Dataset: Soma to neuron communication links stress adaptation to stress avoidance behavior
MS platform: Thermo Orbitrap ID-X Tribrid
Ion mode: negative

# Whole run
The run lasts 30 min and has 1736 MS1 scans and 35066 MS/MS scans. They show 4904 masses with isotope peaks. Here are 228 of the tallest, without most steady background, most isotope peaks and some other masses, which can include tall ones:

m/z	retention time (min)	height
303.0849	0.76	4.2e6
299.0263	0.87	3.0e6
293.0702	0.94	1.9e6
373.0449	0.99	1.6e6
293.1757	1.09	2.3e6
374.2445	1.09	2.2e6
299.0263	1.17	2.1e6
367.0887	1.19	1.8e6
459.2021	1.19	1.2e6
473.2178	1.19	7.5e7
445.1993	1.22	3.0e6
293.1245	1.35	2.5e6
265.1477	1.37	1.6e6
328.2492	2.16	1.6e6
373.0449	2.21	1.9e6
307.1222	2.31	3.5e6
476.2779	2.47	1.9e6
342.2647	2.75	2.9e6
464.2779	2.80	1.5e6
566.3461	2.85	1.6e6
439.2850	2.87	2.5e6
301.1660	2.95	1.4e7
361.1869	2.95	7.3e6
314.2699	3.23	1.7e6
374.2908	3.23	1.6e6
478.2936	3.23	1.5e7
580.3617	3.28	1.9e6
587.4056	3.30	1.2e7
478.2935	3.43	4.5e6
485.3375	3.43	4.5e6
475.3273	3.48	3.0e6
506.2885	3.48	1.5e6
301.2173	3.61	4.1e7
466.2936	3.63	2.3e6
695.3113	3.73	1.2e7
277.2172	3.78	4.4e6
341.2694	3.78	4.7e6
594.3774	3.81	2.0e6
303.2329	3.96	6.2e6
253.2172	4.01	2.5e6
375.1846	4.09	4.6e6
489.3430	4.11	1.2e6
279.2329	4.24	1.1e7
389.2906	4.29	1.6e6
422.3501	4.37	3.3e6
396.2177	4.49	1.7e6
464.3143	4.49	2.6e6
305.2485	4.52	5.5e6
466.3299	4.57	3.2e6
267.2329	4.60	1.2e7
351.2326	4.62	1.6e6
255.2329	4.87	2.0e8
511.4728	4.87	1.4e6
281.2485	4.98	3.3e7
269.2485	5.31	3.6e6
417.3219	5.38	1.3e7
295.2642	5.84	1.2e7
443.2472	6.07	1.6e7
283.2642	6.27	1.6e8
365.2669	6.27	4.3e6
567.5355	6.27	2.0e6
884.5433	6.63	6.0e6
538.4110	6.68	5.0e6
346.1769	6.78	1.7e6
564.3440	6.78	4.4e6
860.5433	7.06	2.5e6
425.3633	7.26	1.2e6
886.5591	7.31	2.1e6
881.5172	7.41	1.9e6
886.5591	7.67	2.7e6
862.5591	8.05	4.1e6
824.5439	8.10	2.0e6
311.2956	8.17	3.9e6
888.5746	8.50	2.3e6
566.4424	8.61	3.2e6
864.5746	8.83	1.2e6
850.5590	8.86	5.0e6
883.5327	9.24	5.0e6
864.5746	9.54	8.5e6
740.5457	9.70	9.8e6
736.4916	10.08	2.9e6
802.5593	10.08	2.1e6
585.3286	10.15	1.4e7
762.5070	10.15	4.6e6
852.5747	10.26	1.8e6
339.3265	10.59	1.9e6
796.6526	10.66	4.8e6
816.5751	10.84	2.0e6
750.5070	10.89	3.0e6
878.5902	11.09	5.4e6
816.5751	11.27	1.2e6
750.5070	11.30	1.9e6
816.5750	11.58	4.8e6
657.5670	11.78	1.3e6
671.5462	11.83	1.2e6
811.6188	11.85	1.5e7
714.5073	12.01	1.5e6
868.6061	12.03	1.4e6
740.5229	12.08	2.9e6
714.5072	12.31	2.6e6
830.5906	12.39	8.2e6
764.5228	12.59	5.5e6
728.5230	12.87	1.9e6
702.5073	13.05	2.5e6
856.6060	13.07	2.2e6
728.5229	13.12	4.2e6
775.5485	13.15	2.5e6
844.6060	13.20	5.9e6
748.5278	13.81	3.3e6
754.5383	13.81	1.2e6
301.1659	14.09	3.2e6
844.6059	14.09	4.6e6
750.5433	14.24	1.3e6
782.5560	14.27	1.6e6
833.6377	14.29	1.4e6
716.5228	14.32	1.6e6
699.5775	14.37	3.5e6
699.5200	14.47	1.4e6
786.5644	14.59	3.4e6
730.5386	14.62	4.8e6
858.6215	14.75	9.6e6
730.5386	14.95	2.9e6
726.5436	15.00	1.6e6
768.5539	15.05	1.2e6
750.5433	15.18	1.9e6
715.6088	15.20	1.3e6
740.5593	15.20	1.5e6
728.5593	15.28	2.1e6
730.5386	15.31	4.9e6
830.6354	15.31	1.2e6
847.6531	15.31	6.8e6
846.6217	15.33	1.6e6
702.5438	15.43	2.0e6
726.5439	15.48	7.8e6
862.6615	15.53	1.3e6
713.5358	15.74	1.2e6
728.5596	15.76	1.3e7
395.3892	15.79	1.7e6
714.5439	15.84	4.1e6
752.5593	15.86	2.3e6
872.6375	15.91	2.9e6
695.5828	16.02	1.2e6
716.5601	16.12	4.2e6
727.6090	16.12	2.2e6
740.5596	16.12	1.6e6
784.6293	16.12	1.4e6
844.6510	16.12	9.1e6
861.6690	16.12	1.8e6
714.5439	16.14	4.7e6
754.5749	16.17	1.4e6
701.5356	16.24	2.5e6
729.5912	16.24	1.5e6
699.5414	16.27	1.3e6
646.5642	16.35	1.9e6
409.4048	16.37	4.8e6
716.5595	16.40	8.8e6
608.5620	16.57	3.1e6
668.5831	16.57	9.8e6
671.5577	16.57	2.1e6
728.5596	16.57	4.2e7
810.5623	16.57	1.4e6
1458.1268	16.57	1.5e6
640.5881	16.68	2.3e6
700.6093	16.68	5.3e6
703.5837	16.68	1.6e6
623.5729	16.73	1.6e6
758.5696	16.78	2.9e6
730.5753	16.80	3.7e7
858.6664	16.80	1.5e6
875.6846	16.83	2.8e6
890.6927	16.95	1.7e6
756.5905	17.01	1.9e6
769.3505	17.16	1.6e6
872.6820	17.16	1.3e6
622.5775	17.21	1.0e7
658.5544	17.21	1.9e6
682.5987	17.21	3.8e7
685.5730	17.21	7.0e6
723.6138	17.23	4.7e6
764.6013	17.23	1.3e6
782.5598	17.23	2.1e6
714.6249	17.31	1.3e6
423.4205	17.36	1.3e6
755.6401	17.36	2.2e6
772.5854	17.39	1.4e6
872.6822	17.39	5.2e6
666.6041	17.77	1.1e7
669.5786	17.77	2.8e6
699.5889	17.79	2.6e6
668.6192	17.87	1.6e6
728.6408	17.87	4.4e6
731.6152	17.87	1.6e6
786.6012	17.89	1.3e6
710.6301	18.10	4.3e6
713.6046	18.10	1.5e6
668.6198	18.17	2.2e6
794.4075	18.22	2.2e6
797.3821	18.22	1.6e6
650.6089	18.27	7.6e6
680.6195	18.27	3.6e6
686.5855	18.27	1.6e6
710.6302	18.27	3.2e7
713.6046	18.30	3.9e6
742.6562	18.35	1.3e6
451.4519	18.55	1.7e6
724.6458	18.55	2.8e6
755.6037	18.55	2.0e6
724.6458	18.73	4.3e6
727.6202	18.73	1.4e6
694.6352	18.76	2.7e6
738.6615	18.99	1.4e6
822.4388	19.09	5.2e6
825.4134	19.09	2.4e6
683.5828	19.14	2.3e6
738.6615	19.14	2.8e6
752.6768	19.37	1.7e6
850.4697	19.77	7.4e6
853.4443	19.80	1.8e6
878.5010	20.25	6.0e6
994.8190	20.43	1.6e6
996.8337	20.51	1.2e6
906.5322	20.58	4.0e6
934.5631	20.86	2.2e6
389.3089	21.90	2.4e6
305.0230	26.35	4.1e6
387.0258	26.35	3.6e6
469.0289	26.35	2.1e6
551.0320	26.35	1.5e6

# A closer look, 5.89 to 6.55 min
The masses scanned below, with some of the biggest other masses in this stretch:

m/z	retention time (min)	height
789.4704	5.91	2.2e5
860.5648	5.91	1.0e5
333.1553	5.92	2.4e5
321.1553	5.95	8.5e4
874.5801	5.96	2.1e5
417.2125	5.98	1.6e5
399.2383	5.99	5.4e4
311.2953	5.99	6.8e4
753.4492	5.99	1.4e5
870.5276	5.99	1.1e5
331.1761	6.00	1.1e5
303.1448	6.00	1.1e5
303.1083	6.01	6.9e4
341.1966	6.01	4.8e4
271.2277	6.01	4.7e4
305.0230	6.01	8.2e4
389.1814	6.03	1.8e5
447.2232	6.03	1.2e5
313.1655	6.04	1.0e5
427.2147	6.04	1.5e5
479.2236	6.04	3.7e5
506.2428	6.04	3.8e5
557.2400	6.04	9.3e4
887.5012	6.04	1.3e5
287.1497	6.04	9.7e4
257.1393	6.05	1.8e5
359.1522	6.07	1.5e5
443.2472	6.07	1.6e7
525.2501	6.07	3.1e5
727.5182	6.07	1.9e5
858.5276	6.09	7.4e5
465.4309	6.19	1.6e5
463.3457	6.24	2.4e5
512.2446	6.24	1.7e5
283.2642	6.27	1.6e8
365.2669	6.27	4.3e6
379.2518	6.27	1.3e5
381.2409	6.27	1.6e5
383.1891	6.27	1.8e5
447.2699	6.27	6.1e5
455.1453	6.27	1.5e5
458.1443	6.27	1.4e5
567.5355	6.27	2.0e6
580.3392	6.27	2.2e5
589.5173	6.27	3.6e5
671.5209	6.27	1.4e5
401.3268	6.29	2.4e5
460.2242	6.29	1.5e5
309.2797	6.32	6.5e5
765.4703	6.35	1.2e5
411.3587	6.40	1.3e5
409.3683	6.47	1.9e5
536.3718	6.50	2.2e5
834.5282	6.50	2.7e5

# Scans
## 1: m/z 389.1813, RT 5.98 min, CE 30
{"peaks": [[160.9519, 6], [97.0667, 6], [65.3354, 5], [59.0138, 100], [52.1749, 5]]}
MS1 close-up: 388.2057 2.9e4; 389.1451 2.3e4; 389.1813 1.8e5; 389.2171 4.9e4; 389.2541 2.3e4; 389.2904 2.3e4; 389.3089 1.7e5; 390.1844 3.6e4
Composition C18H29O9-; not identified further. The spectrum may be mixed.
Fragment ions: 59.0138 C2H3O2-; 97.0667 C6H9O-

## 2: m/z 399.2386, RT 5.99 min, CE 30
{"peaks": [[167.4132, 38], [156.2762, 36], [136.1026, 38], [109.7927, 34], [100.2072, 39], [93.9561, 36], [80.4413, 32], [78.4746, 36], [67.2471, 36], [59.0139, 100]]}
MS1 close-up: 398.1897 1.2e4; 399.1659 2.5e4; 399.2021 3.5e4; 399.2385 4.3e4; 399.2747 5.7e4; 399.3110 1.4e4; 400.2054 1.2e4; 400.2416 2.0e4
Best ion formula, uncertain: C21H35O7-. Much of the strong signal is not assigned to this ion. The spectrum may be mixed.

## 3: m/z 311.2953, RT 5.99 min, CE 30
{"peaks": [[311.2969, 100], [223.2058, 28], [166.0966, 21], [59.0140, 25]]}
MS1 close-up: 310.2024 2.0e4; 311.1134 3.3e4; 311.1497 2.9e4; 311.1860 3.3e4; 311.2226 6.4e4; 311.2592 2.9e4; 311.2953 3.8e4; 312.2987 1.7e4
Composition C20H39O2-; not identified further.
Fragment ions: 59.0140 C2H3O2-; 223.2058 C15H27O-; 311.2969 C20H39O2- (precursor)
Candidates for C20H40O2 [M-H]-, with the chance of each: Octadecyl acetate, CCCCCCCCCCCCCCCCCCOC(C)=O (0.25); other (0.75)

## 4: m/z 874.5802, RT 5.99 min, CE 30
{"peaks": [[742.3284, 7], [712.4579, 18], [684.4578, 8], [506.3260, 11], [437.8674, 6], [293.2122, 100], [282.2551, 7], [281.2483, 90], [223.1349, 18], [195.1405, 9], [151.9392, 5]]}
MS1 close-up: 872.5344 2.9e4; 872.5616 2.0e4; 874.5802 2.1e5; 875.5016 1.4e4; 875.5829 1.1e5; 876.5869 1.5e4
Likely the lipid PC 36:3;O2 (C44H82NO10P, [M+CH3COO]-).
Fragment ions: 223.1349 C13H19O3-; 281.2483 C18H33O2-; 293.2122 C18H29O3-; 506.3260 C25H49NO7P-; 712.4579 C38H67NO9P-

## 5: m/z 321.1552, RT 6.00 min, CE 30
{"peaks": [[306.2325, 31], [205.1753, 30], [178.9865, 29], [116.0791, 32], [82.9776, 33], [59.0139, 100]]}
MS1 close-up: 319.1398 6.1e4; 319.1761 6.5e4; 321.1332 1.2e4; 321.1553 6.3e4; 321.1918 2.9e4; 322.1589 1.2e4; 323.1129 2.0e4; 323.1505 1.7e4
Best ion formula, uncertain: C14H25O8-. Much of the strong signal is not assigned to this ion.

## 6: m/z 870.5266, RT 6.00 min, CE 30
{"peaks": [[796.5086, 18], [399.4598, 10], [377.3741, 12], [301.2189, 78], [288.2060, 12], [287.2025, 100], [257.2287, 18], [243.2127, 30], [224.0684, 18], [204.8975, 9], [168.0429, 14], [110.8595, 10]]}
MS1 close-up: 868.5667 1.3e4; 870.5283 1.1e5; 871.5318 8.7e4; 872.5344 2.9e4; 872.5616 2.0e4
Best ion formula, uncertain: C49H77NO10P-.
Fragment ions: 168.0429 C4H11NO4P-; 224.0684 C7H15NO5P-; 243.2127 C18H27-; 287.2025 C19H27O2-

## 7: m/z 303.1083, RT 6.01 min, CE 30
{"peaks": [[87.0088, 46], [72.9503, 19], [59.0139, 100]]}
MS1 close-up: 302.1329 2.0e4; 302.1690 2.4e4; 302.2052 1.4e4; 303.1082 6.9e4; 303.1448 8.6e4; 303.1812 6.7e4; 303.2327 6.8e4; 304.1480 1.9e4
Composition C13H19O8-; not identified further.
Fragment ions: 59.0139 C2H3O2-; 87.0088 C3H3O3-

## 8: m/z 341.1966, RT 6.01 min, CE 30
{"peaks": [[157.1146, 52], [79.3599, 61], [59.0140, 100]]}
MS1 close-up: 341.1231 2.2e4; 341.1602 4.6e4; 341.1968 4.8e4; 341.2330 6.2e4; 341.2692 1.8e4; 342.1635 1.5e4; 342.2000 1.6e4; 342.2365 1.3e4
Composition C18H29O6-; not identified further. This scan alone may not settle the call. The spectrum may be mixed.

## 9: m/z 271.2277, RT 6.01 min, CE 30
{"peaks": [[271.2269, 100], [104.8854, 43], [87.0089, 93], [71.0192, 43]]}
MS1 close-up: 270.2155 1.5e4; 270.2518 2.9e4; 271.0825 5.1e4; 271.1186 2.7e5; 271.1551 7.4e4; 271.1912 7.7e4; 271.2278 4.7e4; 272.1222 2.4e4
Composition C16H31O3-; not identified further. Another ion of the same compound would help confirm this.
Fragment ions: 87.0089 C3H3O3-; 271.2269 C16H31O3- (precursor)

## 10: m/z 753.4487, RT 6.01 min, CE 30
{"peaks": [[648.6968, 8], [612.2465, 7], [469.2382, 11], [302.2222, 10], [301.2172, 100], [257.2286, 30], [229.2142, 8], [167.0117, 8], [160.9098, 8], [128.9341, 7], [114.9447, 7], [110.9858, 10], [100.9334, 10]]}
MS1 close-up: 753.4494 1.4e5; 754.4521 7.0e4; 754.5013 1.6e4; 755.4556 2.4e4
[M-H]- of C44H67O8P; a weak lead is CCC=CCC=CCC=CCC=CCC=CCCCC(=O)OCC(COP(=O)(O)OC)OC(=O)CCCC=CCC=CCC=CCC=CCC=CCC or something close to it.
Fragment ions: 110.9858 CH4O4P-; 167.0117 C4H8O5P-; 301.2172 C20H29O2-

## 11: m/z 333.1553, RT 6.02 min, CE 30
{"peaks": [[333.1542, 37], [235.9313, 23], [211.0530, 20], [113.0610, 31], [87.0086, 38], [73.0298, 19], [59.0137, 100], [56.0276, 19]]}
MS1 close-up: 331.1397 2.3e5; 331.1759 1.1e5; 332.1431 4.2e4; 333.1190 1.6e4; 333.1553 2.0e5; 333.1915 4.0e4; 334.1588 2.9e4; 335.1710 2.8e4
Composition C15H25O8-; not identified further.
Fragment ions: 59.0137 C2H3O2-; 73.0298 C3H5O2-; 87.0086 C3H3O3-; 113.0610 C6H9O2-; 333.1542 C15H25O8- (precursor)

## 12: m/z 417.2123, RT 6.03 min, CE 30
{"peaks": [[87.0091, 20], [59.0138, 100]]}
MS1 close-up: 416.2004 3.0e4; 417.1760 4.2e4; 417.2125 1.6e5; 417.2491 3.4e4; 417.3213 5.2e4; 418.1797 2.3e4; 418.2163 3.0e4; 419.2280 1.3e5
Composition C20H33O9-; not identified further.
Fragment ions: 59.0138 C2H3O2-; 87.0091 C3H3O3-

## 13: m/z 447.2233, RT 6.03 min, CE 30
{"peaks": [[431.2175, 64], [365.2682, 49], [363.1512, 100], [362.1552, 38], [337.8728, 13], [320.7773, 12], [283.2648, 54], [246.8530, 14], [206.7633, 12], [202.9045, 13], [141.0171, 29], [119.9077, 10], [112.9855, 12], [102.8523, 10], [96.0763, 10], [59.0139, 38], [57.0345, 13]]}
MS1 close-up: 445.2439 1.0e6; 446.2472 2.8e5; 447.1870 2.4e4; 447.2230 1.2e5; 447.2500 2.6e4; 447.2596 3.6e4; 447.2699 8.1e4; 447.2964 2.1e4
Best ion formula, uncertain: C21H35O10-. This scan alone may not settle the call. Much of the strong signal is not assigned to this ion. The spectrum may be mixed.

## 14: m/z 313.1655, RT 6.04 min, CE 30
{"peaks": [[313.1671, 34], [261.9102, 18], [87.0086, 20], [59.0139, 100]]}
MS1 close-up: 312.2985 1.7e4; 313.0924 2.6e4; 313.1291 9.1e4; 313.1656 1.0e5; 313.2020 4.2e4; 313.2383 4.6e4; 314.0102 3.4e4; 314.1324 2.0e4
Composition C16H25O6-; not identified further.
Fragment ions: 59.0139 C2H3O2-; 87.0086 C3H3O3-; 313.1671 C16H25O6- (precursor)

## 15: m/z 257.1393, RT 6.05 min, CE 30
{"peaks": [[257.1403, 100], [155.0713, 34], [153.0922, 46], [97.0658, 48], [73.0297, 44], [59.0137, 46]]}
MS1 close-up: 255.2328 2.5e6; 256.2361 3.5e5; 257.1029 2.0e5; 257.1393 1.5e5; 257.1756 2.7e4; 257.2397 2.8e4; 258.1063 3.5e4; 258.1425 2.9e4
Composition C13H21O5-; not identified further.
Fragment ions: 59.0137 C2H3O2-; 73.0297 C3H5O2-; 97.0658 C6H9O-; 153.0922 C9H13O2-; 155.0713 C8H11O3-; 257.1403 C13H21O5- (precursor)

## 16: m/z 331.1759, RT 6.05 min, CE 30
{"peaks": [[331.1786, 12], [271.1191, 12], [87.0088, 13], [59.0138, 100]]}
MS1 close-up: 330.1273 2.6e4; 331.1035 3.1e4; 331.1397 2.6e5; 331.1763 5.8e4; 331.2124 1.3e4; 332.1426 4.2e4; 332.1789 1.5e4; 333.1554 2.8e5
Composition C16H27O7-; not identified further.
Fragment ions: 59.0138 C2H3O2-; 87.0088 C3H3O3-; 271.1191 C13H19O6-; 331.1786 C16H27O7- (precursor)

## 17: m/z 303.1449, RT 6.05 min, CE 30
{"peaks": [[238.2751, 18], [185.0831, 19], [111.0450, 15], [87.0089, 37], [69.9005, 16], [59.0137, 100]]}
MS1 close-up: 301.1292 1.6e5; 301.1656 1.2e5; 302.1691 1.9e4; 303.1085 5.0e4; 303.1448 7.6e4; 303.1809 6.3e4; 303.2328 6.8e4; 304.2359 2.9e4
Best ion formula, uncertain: C14H23O7-. The spectrum may be mixed.
Fragment ions: 59.0137 C2H3O2-; 87.0089 C3H3O3-; 111.0450 C6H7O2-

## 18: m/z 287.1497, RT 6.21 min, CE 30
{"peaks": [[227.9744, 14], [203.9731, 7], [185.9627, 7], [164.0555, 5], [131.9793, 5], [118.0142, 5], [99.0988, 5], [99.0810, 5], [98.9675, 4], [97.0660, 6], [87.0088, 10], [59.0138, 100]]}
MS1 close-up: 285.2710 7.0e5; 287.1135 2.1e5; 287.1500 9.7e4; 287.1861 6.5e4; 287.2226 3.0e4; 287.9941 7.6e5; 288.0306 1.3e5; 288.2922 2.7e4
Best ion formula, uncertain: C14H23O6-. The spectrum may be mixed.
Fragment ions: 59.0138 C2H3O2-; 87.0088 C3H3O3-; 97.0660 C6H9O-; 99.0810 C6H11O-

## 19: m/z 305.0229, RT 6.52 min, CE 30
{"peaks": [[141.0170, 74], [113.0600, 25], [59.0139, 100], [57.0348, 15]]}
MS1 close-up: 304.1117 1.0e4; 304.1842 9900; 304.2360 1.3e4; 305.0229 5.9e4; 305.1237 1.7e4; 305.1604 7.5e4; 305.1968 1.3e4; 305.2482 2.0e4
Likely salt cluster ion: C8H12O8Na3-. The spectrum may be mixed.

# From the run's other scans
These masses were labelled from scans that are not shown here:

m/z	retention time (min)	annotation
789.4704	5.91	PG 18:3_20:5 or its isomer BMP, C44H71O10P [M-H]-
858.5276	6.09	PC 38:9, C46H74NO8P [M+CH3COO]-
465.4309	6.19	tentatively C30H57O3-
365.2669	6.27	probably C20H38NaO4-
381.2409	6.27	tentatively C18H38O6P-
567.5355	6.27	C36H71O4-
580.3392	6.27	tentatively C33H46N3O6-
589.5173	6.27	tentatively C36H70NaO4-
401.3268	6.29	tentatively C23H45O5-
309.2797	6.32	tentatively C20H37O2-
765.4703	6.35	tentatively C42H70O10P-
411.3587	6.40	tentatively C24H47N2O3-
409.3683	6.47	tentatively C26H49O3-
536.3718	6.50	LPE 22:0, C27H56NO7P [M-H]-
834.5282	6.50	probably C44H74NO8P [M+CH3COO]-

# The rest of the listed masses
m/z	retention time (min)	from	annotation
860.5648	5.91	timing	probably [M+HCOO]- of the molecule that gives 874.5801 (likely PC 36:3;O2)
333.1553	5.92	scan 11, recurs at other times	C15H25O8- (perhaps background, or a peak's tail)
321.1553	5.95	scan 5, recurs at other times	tentatively C14H25O8- (the spectrum may be mixed) (perhaps background, or a peak's tail)
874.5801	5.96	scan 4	likely PC 36:3;O2, C44H82NO10P [M+CH3COO]-
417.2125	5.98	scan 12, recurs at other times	C20H33O9- (perhaps background, or a peak's tail)
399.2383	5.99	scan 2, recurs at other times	tentatively C21H35O7- (the spectrum may be mixed) (perhaps background, or a peak's tail)
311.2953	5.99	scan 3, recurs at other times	C20H39O2- (perhaps background, or a peak's tail)
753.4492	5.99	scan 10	tentatively CCC=CCC=CCC=CCC=CCC=CCCCC(=O)OCC(COP(=O)(O)OC)OC(=O)CCCC=CCC=CCC=CCC=CCC=CCC or an isomer, C44H67O8P [M-H]-
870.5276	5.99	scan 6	tentatively C49H77NO10P-
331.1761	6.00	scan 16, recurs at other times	C16H27O7- (perhaps background, or a peak's tail)
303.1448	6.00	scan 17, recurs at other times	tentatively C14H23O7- (the spectrum may be mixed) (perhaps background, or a peak's tail)
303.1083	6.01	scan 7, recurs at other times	C13H19O8- (perhaps background, or a peak's tail)
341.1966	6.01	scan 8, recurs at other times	probably C18H29O6- (the spectrum may be mixed) (perhaps background, or a peak's tail)
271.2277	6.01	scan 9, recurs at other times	probably C16H31O3- (perhaps background, or a peak's tail)
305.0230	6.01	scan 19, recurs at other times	probably a salt cluster ion (perhaps background, or a peak's tail)
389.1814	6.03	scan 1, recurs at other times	C18H29O9- (the spectrum may be mixed) (perhaps background, or a peak's tail)
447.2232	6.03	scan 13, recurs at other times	tentatively C21H35O10- (the spectrum may be mixed) (perhaps background, or a peak's tail)
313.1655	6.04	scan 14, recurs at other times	C16H25O6- (perhaps background, or a peak's tail)
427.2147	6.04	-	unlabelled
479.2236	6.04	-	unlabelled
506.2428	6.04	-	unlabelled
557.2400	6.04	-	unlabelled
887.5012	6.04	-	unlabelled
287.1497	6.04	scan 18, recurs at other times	tentatively C14H23O6- (the spectrum may be mixed) (perhaps background, or a peak's tail)
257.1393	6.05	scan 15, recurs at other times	C13H21O5- (perhaps background, or a peak's tail)
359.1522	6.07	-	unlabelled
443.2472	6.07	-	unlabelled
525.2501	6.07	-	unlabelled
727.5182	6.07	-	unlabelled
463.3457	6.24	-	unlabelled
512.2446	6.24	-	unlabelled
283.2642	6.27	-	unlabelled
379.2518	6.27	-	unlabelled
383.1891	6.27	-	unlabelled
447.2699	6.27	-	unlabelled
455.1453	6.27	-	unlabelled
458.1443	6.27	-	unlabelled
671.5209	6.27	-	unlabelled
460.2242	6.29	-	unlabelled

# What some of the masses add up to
- At 5.96 min, 2 masses probably come from one molecule, likely PC 36:3;O2 (C44H82NO10P): 874.5801 [M+CH3COO]- and 860.5648 [M+HCOO]-.